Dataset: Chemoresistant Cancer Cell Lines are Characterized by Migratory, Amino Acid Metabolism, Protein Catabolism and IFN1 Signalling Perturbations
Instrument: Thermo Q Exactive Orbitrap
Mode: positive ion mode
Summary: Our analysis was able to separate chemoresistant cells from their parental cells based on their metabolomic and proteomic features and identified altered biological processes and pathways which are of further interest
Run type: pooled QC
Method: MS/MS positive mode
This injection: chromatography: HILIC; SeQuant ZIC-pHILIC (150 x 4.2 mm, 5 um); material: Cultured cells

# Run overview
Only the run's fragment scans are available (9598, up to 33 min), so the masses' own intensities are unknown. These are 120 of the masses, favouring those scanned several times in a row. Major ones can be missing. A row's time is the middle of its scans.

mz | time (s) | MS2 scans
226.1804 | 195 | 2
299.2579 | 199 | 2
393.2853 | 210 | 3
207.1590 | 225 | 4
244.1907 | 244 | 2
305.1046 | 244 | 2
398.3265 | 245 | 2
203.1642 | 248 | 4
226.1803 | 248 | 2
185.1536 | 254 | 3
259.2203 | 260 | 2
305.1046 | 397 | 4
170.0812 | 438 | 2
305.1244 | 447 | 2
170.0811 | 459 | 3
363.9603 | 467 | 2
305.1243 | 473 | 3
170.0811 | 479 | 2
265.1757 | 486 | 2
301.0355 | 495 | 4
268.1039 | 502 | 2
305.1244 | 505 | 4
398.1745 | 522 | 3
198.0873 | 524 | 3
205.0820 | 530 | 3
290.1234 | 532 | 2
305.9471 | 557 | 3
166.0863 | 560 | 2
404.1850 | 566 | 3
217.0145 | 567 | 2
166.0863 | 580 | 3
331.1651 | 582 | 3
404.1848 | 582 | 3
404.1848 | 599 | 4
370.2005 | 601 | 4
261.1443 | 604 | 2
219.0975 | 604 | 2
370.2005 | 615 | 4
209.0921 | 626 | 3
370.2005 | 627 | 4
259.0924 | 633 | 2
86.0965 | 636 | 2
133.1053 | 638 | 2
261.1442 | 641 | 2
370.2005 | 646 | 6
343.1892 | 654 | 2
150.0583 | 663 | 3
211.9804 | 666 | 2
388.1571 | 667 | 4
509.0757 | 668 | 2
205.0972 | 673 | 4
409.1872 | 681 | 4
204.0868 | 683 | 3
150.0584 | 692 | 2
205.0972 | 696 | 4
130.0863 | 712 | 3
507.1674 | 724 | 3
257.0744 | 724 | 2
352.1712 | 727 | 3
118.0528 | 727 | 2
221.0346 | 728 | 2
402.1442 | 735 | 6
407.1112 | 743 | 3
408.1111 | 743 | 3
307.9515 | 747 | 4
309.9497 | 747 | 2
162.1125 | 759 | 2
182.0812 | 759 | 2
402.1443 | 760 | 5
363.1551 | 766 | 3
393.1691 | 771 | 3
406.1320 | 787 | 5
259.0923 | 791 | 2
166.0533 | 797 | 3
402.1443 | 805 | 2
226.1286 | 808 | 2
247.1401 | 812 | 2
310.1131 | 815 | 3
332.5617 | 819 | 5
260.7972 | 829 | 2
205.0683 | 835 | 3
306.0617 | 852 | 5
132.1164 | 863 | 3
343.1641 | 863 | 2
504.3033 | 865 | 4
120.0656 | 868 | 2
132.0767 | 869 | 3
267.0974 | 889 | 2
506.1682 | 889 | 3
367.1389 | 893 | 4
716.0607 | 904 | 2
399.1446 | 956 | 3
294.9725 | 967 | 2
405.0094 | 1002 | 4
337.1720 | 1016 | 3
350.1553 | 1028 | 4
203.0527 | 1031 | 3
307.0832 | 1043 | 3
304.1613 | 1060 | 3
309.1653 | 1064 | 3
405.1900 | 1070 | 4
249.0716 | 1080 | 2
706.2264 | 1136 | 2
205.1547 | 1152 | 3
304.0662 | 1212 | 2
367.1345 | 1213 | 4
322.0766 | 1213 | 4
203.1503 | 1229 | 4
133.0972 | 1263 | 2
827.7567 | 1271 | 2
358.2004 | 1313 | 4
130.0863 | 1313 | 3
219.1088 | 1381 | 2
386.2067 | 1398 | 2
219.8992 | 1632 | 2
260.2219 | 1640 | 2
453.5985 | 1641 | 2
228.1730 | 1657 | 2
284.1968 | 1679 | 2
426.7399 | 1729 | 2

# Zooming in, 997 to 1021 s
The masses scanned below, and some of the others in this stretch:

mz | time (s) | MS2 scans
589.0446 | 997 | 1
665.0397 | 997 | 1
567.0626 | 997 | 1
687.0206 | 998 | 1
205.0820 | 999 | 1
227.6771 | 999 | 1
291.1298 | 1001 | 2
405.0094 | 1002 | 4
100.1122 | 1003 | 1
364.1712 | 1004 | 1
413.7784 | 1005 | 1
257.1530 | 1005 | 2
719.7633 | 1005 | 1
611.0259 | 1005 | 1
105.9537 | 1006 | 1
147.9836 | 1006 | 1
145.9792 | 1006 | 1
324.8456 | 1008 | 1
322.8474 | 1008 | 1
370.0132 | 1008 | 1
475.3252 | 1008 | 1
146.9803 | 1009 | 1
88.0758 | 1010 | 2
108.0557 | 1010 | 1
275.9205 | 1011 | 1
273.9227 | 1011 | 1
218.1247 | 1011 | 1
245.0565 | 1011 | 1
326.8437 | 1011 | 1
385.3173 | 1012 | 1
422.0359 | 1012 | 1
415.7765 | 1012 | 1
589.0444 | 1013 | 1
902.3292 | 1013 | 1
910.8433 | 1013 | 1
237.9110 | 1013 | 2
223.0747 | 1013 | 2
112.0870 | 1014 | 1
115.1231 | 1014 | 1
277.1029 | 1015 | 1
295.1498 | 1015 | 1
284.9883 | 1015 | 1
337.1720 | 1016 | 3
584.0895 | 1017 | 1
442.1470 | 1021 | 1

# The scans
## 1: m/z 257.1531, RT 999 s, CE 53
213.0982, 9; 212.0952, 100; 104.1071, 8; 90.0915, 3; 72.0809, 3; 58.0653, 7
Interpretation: Neutral losses: C2H7N to 212.0952. Fragments with one fitting formula: 104.1071 C5H14NO+, 58.0653 C3H8N+. No formula scored well. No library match.

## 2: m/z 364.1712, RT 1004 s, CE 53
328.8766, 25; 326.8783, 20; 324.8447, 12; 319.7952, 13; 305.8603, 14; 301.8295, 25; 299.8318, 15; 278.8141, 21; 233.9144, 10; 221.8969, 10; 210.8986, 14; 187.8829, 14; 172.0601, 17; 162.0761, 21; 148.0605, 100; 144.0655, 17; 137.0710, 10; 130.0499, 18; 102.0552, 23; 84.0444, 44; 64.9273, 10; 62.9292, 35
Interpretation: Best ion formula, uncertain: C14H26N3O8+. Confidence 0.52. The spectrum may be mixed.
Assigned peaks:
m/z 84.0444 C4H6NO+
m/z 102.0552 C4H8NO2+
m/z 130.0499 C5H8NO3+
m/z 137.0710 C7H9N2O+
m/z 144.0655 C6H10NO3+
m/z 148.0605 C5H10NO4+
m/z 162.0761 C6H12NO4+
m/z 172.0601 C7H10NO4+

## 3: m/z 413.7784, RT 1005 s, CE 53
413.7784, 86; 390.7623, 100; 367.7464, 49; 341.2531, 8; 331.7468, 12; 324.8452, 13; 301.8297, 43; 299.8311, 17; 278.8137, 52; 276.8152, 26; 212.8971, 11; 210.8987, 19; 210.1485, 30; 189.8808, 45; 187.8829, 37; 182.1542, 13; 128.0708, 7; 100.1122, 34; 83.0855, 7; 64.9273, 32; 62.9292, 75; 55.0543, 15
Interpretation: Reads as inorganic or metal-containing ion. Confidence 0.80.

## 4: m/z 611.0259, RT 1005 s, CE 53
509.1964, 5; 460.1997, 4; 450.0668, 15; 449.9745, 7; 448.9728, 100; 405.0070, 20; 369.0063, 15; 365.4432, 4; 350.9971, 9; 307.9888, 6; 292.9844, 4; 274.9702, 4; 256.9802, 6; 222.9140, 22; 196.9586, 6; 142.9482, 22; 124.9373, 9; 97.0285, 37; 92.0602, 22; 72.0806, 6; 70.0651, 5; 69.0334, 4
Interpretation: Neutral losses: C6H10O5 to 448.9728. Fragments with one fitting formula: 97.0285 C5H5O2+, 72.0806 C4H10N+, 70.0651 C4H8N+. No formula scored well. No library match.

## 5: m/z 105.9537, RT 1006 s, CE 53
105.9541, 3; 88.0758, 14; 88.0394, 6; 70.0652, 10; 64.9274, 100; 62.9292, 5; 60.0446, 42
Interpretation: No formula scored well. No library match.

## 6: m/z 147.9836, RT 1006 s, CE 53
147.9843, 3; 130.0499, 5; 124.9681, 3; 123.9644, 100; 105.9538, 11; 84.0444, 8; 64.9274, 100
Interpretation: Reads as inorganic or metal-containing ion. Confidence 0.80.

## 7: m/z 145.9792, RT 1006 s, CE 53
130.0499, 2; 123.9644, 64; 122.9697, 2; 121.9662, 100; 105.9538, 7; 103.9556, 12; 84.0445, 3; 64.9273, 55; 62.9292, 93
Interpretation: Reads as inorganic or metal-containing ion. Confidence 0.80. The spectrum may be mixed.

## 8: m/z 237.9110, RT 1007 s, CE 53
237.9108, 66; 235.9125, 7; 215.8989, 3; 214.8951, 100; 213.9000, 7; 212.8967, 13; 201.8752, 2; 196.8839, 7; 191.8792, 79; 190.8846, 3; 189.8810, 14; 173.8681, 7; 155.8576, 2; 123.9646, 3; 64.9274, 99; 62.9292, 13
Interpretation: Reads as inorganic or metal-containing ion. Confidence 0.80.

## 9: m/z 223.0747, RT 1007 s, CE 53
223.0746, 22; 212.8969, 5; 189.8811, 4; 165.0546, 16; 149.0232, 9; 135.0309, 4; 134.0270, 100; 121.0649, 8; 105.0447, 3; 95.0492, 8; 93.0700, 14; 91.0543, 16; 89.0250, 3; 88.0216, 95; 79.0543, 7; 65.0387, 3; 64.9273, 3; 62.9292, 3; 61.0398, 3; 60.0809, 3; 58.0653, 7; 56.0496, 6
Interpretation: Likely Cystathionine, NC(CCSCC(N)C(=O)O)C(=O)O (C7H14N2O4S, [M+H]+). Confidence 0.79. Class: Carboxylic acids and derivatives.
Chance of each structure for C7H14N2O4S [M+H]+:
79% Cystathionine, NC(CCSCC(N)C(=O)O)C(=O)O
21% something else
Assigned peaks:
m/z 56.0496 C3H6N+
m/z 58.0653 C3H8N+
m/z 79.0543 C6H7+
m/z 88.0216 C3H6NS+
m/z 91.0543 C7H7+
m/z 93.0700 C7H9+
m/z 95.0492 C6H7O+
m/z 134.0270 C4H8NO2S+ loss of C3H7NO2
m/z 223.0746 precursor

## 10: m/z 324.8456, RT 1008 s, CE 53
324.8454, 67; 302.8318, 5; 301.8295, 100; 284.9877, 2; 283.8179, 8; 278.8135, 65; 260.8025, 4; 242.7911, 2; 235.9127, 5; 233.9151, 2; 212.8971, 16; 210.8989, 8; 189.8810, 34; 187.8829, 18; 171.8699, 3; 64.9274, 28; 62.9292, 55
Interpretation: Reads as inorganic or metal-containing ion. Confidence 0.80.

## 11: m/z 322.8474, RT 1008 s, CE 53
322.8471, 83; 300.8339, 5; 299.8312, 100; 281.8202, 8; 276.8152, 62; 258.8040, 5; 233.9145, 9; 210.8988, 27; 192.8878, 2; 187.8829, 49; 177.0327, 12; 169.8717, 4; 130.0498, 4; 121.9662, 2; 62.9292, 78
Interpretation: Reads as inorganic or metal-containing ion. Confidence 0.80.

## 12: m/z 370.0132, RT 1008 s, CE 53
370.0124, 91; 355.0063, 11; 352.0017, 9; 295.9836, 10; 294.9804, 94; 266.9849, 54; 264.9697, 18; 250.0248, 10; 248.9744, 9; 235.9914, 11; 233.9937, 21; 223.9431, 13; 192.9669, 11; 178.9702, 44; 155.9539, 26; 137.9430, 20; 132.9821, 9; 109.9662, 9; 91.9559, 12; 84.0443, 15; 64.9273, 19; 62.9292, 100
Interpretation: Reads as inorganic or metal-containing ion. Confidence 0.80.

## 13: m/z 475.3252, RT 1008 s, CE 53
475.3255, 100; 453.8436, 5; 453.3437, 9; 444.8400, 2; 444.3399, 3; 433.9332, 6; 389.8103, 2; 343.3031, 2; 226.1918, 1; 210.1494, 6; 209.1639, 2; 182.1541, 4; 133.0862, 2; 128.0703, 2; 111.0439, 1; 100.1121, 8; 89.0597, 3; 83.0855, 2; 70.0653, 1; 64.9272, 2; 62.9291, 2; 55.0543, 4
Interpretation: Fragments with one fitting formula: 133.0862 C6H13O3+, 128.0703 C6H10NO2+, 111.0439 C6H7O2+, 100.1121 C6H14N+, 89.0597 C4H9O2+, 83.0855 C6H11+, 70.0653 C4H8N+, 55.0543 C4H7+. Commonly read as 133.0862 (polyethylene glycol unit), 89.0597 (polyethylene glycol unit), 70.0653 (proline immonium), though other structures fit. No formula scored well. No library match.

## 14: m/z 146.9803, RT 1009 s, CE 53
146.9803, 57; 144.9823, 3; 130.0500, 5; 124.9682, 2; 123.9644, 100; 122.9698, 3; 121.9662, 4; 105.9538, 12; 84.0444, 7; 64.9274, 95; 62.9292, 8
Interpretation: Reads as inorganic or metal-containing ion. Confidence 0.80.

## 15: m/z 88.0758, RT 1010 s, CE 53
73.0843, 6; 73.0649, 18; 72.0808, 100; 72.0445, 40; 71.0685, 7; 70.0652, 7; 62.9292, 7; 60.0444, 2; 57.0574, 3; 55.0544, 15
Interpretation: Likely formula C4H9NO ([M+H]+, ion C4H10NO+).

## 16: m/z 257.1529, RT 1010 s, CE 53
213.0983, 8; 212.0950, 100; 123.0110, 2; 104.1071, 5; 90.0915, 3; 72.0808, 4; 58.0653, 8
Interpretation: Neutral losses: C2H7N to 212.0950. Fragments with one fitting formula: 104.1071 C5H14NO+, 58.0653 C3H8N+. No formula scored well. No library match.

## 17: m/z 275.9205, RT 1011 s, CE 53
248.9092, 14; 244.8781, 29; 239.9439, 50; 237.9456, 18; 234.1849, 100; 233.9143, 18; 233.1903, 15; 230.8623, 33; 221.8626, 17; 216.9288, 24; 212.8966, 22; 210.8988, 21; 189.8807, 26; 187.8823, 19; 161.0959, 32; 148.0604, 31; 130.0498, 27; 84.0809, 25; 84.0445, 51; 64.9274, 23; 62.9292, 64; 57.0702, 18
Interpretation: Reads as inorganic or metal-containing ion. Confidence 0.80.

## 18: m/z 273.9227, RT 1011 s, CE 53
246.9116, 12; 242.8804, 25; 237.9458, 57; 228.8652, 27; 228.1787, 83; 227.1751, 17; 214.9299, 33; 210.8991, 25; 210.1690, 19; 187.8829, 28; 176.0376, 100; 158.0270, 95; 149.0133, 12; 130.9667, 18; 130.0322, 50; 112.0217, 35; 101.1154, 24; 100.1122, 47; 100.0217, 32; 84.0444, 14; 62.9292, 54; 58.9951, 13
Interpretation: Reads as inorganic or metal-containing ion. Confidence 0.80.

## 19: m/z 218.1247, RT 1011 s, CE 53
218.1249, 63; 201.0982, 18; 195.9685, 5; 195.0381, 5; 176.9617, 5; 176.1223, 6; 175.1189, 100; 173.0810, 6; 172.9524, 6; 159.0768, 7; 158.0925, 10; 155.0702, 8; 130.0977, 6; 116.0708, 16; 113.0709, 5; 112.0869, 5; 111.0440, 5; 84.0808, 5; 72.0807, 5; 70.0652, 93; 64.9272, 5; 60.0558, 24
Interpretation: Likely formula C7H15N5O3 ([M+H]+, ion C7H16N5O3+). Confidence 0.97.
Chance of each structure for C7H15N5O3 [M+H]+:
49% NC(=O)NC(CCCN=C(N)N)C(=O)O
51% something else
Assigned peaks:
m/z 70.0652 C4H8N+
m/z 72.0807 C4H10N+
m/z 84.0808 C5H10N+
m/z 112.0869 C5H10N3+
m/z 113.0709 C5H9N2O+
m/z 116.0708 C5H10NO2+
m/z 130.0977 C5H12N3O+ loss of C2H4N2O2
m/z 158.0925 C6H12N3O2+ loss of CH4N2O
m/z 159.0768 C6H11N2O3+ loss of CH5N3
m/z 175.1189 C6H15N4O2+ loss of HNCO
m/z 201.0982 C7H13N4O3+ loss of NH3
m/z 218.1249 precursor

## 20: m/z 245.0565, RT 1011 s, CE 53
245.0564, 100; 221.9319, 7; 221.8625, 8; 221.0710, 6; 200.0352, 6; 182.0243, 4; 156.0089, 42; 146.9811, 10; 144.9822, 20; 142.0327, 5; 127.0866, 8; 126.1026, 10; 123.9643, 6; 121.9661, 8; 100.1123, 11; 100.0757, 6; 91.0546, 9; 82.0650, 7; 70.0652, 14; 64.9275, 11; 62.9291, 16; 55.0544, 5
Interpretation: Comes out with scan 9, and the two masses fit one molecule, C7H14N2O4S, as [M+H]+ there and [M+Na]+ here. Likely Cystathionine, NC(CCSCC(N)C(=O)O)C(=O)O (C7H14N2O4S, [M+Na]+). Confidence 0.75. Class: Carboxylic acids and derivatives. Another ion of the same compound would help confirm this.
Assigned peaks:
m/z 55.0544 C4H7+
m/z 70.0652 C4H8N+
m/z 82.0650 C5H8N+
m/z 91.0546 C7H7+
m/z 100.0757 C5H10NO+
m/z 100.1123 C6H14N+
m/z 127.0866 C6H11N2O+
m/z 142.0327 C6H8NOS+
m/z 144.9822 C4H3NO3S+•
m/z 156.0089 C4H7NNaO2S+ loss of C3H7NO2
m/z 182.0243 C6H9NNaO2S+ loss of CH5NO2
m/z 200.0352 C6H11NNaO3S+ loss of CH3NO
m/z 245.0564 precursor

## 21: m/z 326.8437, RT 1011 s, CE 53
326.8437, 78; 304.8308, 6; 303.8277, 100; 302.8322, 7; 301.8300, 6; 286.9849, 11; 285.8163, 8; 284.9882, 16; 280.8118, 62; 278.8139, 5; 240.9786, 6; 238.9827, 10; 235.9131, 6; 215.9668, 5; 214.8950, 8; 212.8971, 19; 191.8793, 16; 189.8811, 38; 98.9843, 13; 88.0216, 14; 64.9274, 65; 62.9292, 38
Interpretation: Reads as inorganic or metal-containing ion. Confidence 0.80.

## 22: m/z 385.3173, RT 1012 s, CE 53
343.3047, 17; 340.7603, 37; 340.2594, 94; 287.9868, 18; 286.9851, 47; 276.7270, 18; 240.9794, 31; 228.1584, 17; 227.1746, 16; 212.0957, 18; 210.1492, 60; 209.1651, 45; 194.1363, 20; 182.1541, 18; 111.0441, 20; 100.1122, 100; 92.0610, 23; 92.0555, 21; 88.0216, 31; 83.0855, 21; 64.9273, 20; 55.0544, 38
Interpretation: Neutral losses: C2H7N to 340.2594. Fragments with one fitting formula: 111.0441 C6H7O2+, 100.1122 C6H14N+, 83.0855 C6H11+, 55.0544 C4H7+. Ranked ion formulas (unconfirmed): C20H41N4O3+ 0.27. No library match.

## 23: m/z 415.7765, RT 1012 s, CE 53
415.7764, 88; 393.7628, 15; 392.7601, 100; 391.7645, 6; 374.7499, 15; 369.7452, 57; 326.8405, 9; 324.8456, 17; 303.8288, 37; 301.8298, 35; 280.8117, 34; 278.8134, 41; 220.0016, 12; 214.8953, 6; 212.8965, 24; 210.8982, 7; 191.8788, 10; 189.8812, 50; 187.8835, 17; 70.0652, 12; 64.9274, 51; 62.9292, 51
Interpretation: Reads as inorganic or metal-containing ion. Confidence 0.80.

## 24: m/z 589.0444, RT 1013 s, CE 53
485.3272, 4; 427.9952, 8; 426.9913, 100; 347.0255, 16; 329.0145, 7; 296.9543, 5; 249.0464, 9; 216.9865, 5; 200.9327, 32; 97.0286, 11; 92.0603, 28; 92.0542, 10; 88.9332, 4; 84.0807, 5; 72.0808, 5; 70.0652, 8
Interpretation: [M+Na]+ of C15H24N2O17P2; a weak lead is Uridine diphosphate glucose, O=c1nc(O)ccn1C1OC(COP(=O)(O)OP(=O)(O)OC2OC(CO)C(O)C(O)C2O)C(O)C1O or something close to it.

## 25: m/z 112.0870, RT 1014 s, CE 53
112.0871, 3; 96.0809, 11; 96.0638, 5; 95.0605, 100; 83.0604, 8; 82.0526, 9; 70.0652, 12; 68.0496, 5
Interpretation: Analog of 1-Methylhistamine (Cn1cnc(CCN)c1); mass difference -14.0157, -CH2. So [M+H]+ of C5H9N3. Treat the relationship as a lead only.
Assigned peaks:
m/z 68.0496 C4H6N+ loss of CH4N2
m/z 83.0604 C4H7N2+ loss of CH3N
m/z 95.0605 C5H7N2+ loss of NH3
m/z 112.0871 precursor

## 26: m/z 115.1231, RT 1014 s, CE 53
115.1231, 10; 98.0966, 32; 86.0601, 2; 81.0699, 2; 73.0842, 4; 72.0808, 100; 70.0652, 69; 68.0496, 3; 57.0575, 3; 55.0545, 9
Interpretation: Likely formula C6H14N2 ([M+H]+, ion C6H15N2+). Confidence 0.91.
Assigned peaks:
m/z 55.0545 C4H7+ loss of C2H8N2
m/z 70.0652 C4H8N+ loss of C2H7N
m/z 72.0808 C4H10N+ loss of C2H5N
m/z 98.0966 C6H12N+ loss of NH3
m/z 115.1231 precursor

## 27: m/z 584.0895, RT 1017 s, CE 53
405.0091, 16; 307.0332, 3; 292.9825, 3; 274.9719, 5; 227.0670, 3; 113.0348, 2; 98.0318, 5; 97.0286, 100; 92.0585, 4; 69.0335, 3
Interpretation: Appears at about the same time as scan 24, and the two masses fit one molecule, C15H24N2O17P2, as [M+Na]+ there and [M+NH4]+ here. C15H24N2O17P2, seen as [M+NH4]+. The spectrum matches Uridine diphosphate glucose, O=c1ccn(C2OC(COP(=O)(O)OP(=O)(O)OC3OC(CO)C(O)C(O)C3O)C(O)C2O)c(=O)[nH]1 (MSI level 2). Regioisomers cannot be ruled out by MS2.
Assigned peaks:
m/z 97.0286 C5H5O2+
m/z 113.0348 C4H5N2O2+
m/z 227.0670 C9H11N2O5+
m/z 274.9719 C5H9O9P2+
m/z 292.9825 C5H11O10P2+
m/z 307.0332 C9H12N2O8P+
m/z 405.0091 C9H15N2O12P2+

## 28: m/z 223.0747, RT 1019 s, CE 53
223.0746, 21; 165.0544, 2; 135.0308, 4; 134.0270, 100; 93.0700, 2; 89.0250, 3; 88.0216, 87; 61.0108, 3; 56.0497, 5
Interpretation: Likely Cystathionine, NC(CCSCC(N)C(=O)O)C(=O)O (C7H14N2O4S, [M+H]+). Confidence 0.89. Class: Carboxylic acids and derivatives.
Chance of each structure for C7H14N2O4S [M+H]+:
89% Cystathionine, NC(CCSCC(N)C(=O)O)C(=O)O
11% something else
Assigned peaks:
m/z 56.0497 C3H6N+
m/z 88.0216 C3H6NS+
m/z 134.0270 C4H8NO2S+ loss of C3H7NO2
m/z 223.0746 precursor

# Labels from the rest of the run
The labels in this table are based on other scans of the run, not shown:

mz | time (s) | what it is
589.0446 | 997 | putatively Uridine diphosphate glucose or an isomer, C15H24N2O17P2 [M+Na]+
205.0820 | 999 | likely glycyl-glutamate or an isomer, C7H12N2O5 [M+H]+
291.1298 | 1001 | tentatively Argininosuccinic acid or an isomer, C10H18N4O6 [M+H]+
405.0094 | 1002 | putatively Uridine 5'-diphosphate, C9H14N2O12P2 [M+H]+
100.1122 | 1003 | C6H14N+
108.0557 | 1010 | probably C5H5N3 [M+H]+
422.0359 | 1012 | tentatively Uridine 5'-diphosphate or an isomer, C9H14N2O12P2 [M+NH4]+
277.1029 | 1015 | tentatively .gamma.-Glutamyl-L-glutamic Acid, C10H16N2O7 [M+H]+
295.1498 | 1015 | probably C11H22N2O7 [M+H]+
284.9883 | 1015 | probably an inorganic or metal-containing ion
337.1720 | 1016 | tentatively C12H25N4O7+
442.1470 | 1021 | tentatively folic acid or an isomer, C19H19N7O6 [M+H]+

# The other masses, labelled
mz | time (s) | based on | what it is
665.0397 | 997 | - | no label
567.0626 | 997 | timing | probably [M+H]+ of the molecule that gives 589.0446 (putatively Uridine diphosphate glucose or an isomer)
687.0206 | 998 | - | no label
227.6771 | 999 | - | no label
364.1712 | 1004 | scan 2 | tentatively C14H26N3O8+ (the spectrum may be mixed)
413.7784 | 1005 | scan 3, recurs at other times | probably an inorganic or metal-containing ion (perhaps background, or a peak's tail)
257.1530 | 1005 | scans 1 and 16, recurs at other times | no label (perhaps background, or a peak's tail)
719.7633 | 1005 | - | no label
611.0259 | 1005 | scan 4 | no label
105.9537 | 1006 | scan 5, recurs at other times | no label (perhaps background, or a peak's tail)
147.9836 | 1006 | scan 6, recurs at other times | probably an inorganic or metal-containing ion (perhaps background, or a peak's tail)
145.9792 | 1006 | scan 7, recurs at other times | probably an inorganic or metal-containing ion (perhaps background, or a peak's tail)
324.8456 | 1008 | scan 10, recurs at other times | probably an inorganic or metal-containing ion (perhaps background, or a peak's tail)
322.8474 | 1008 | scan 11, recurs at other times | probably an inorganic or metal-containing ion (perhaps background, or a peak's tail)
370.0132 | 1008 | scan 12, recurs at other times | probably an inorganic or metal-containing ion (perhaps background, or a peak's tail)
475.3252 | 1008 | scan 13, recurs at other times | no label (perhaps background, or a peak's tail)
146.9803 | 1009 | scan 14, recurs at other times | probably an inorganic or metal-containing ion (perhaps background, or a peak's tail)
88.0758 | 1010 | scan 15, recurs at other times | probably C4H9NO [M+H]+ (perhaps background, or a peak's tail)
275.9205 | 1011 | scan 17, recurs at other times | probably an inorganic or metal-containing ion (perhaps background, or a peak's tail)
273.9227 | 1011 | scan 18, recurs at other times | probably an inorganic or metal-containing ion (perhaps background, or a peak's tail)
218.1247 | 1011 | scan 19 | probably C7H15N5O3 [M+H]+
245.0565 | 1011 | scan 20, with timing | probably [M+Na]+ of the molecule that gives 223.0747 (likely Cystathionine)
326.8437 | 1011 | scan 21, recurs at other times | probably an inorganic or metal-containing ion (perhaps background, or a peak's tail)
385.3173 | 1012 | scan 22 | no label
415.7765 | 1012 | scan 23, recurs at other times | probably an inorganic or metal-containing ion (perhaps background, or a peak's tail)
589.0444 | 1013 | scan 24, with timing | probably [M+Na]+ of the molecule that gives 584.0895 (putatively Uridine diphosphate glucose or an isomer)
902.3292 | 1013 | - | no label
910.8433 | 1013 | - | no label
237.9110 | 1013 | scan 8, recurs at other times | probably an inorganic or metal-containing ion (perhaps background, or a peak's tail)
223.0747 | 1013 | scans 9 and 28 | likely Cystathionine, C7H14N2O4S [M+H]+
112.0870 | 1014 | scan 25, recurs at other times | probably C5H9N3 [M+H]+ (perhaps background, or a peak's tail)
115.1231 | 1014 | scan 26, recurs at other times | probably C6H14N2 [M+H]+ (perhaps background, or a peak's tail)
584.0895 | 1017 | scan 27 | putatively Uridine diphosphate glucose or an isomer, C15H24N2O17P2 [M+NH4]+

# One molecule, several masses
- At 997 s, 2 masses probably come from one molecule, putatively Uridine diphosphate glucose or an isomer (C15H24N2O17P2): 589.0446 [M+Na]+ and 567.0626 [M+H]+.
- At 1013 s, 2 masses probably come from one molecule, likely Cystathionine (C7H14N2O4S): 223.0747 [M+H]+ and 245.0565 [M+Na]+.
- At 1017 s, 2 masses probably come from one molecule, putatively Uridine diphosphate glucose or an isomer (C15H24N2O17P2): 584.0895 [M+NH4]+ and 589.0444 [M+Na]+.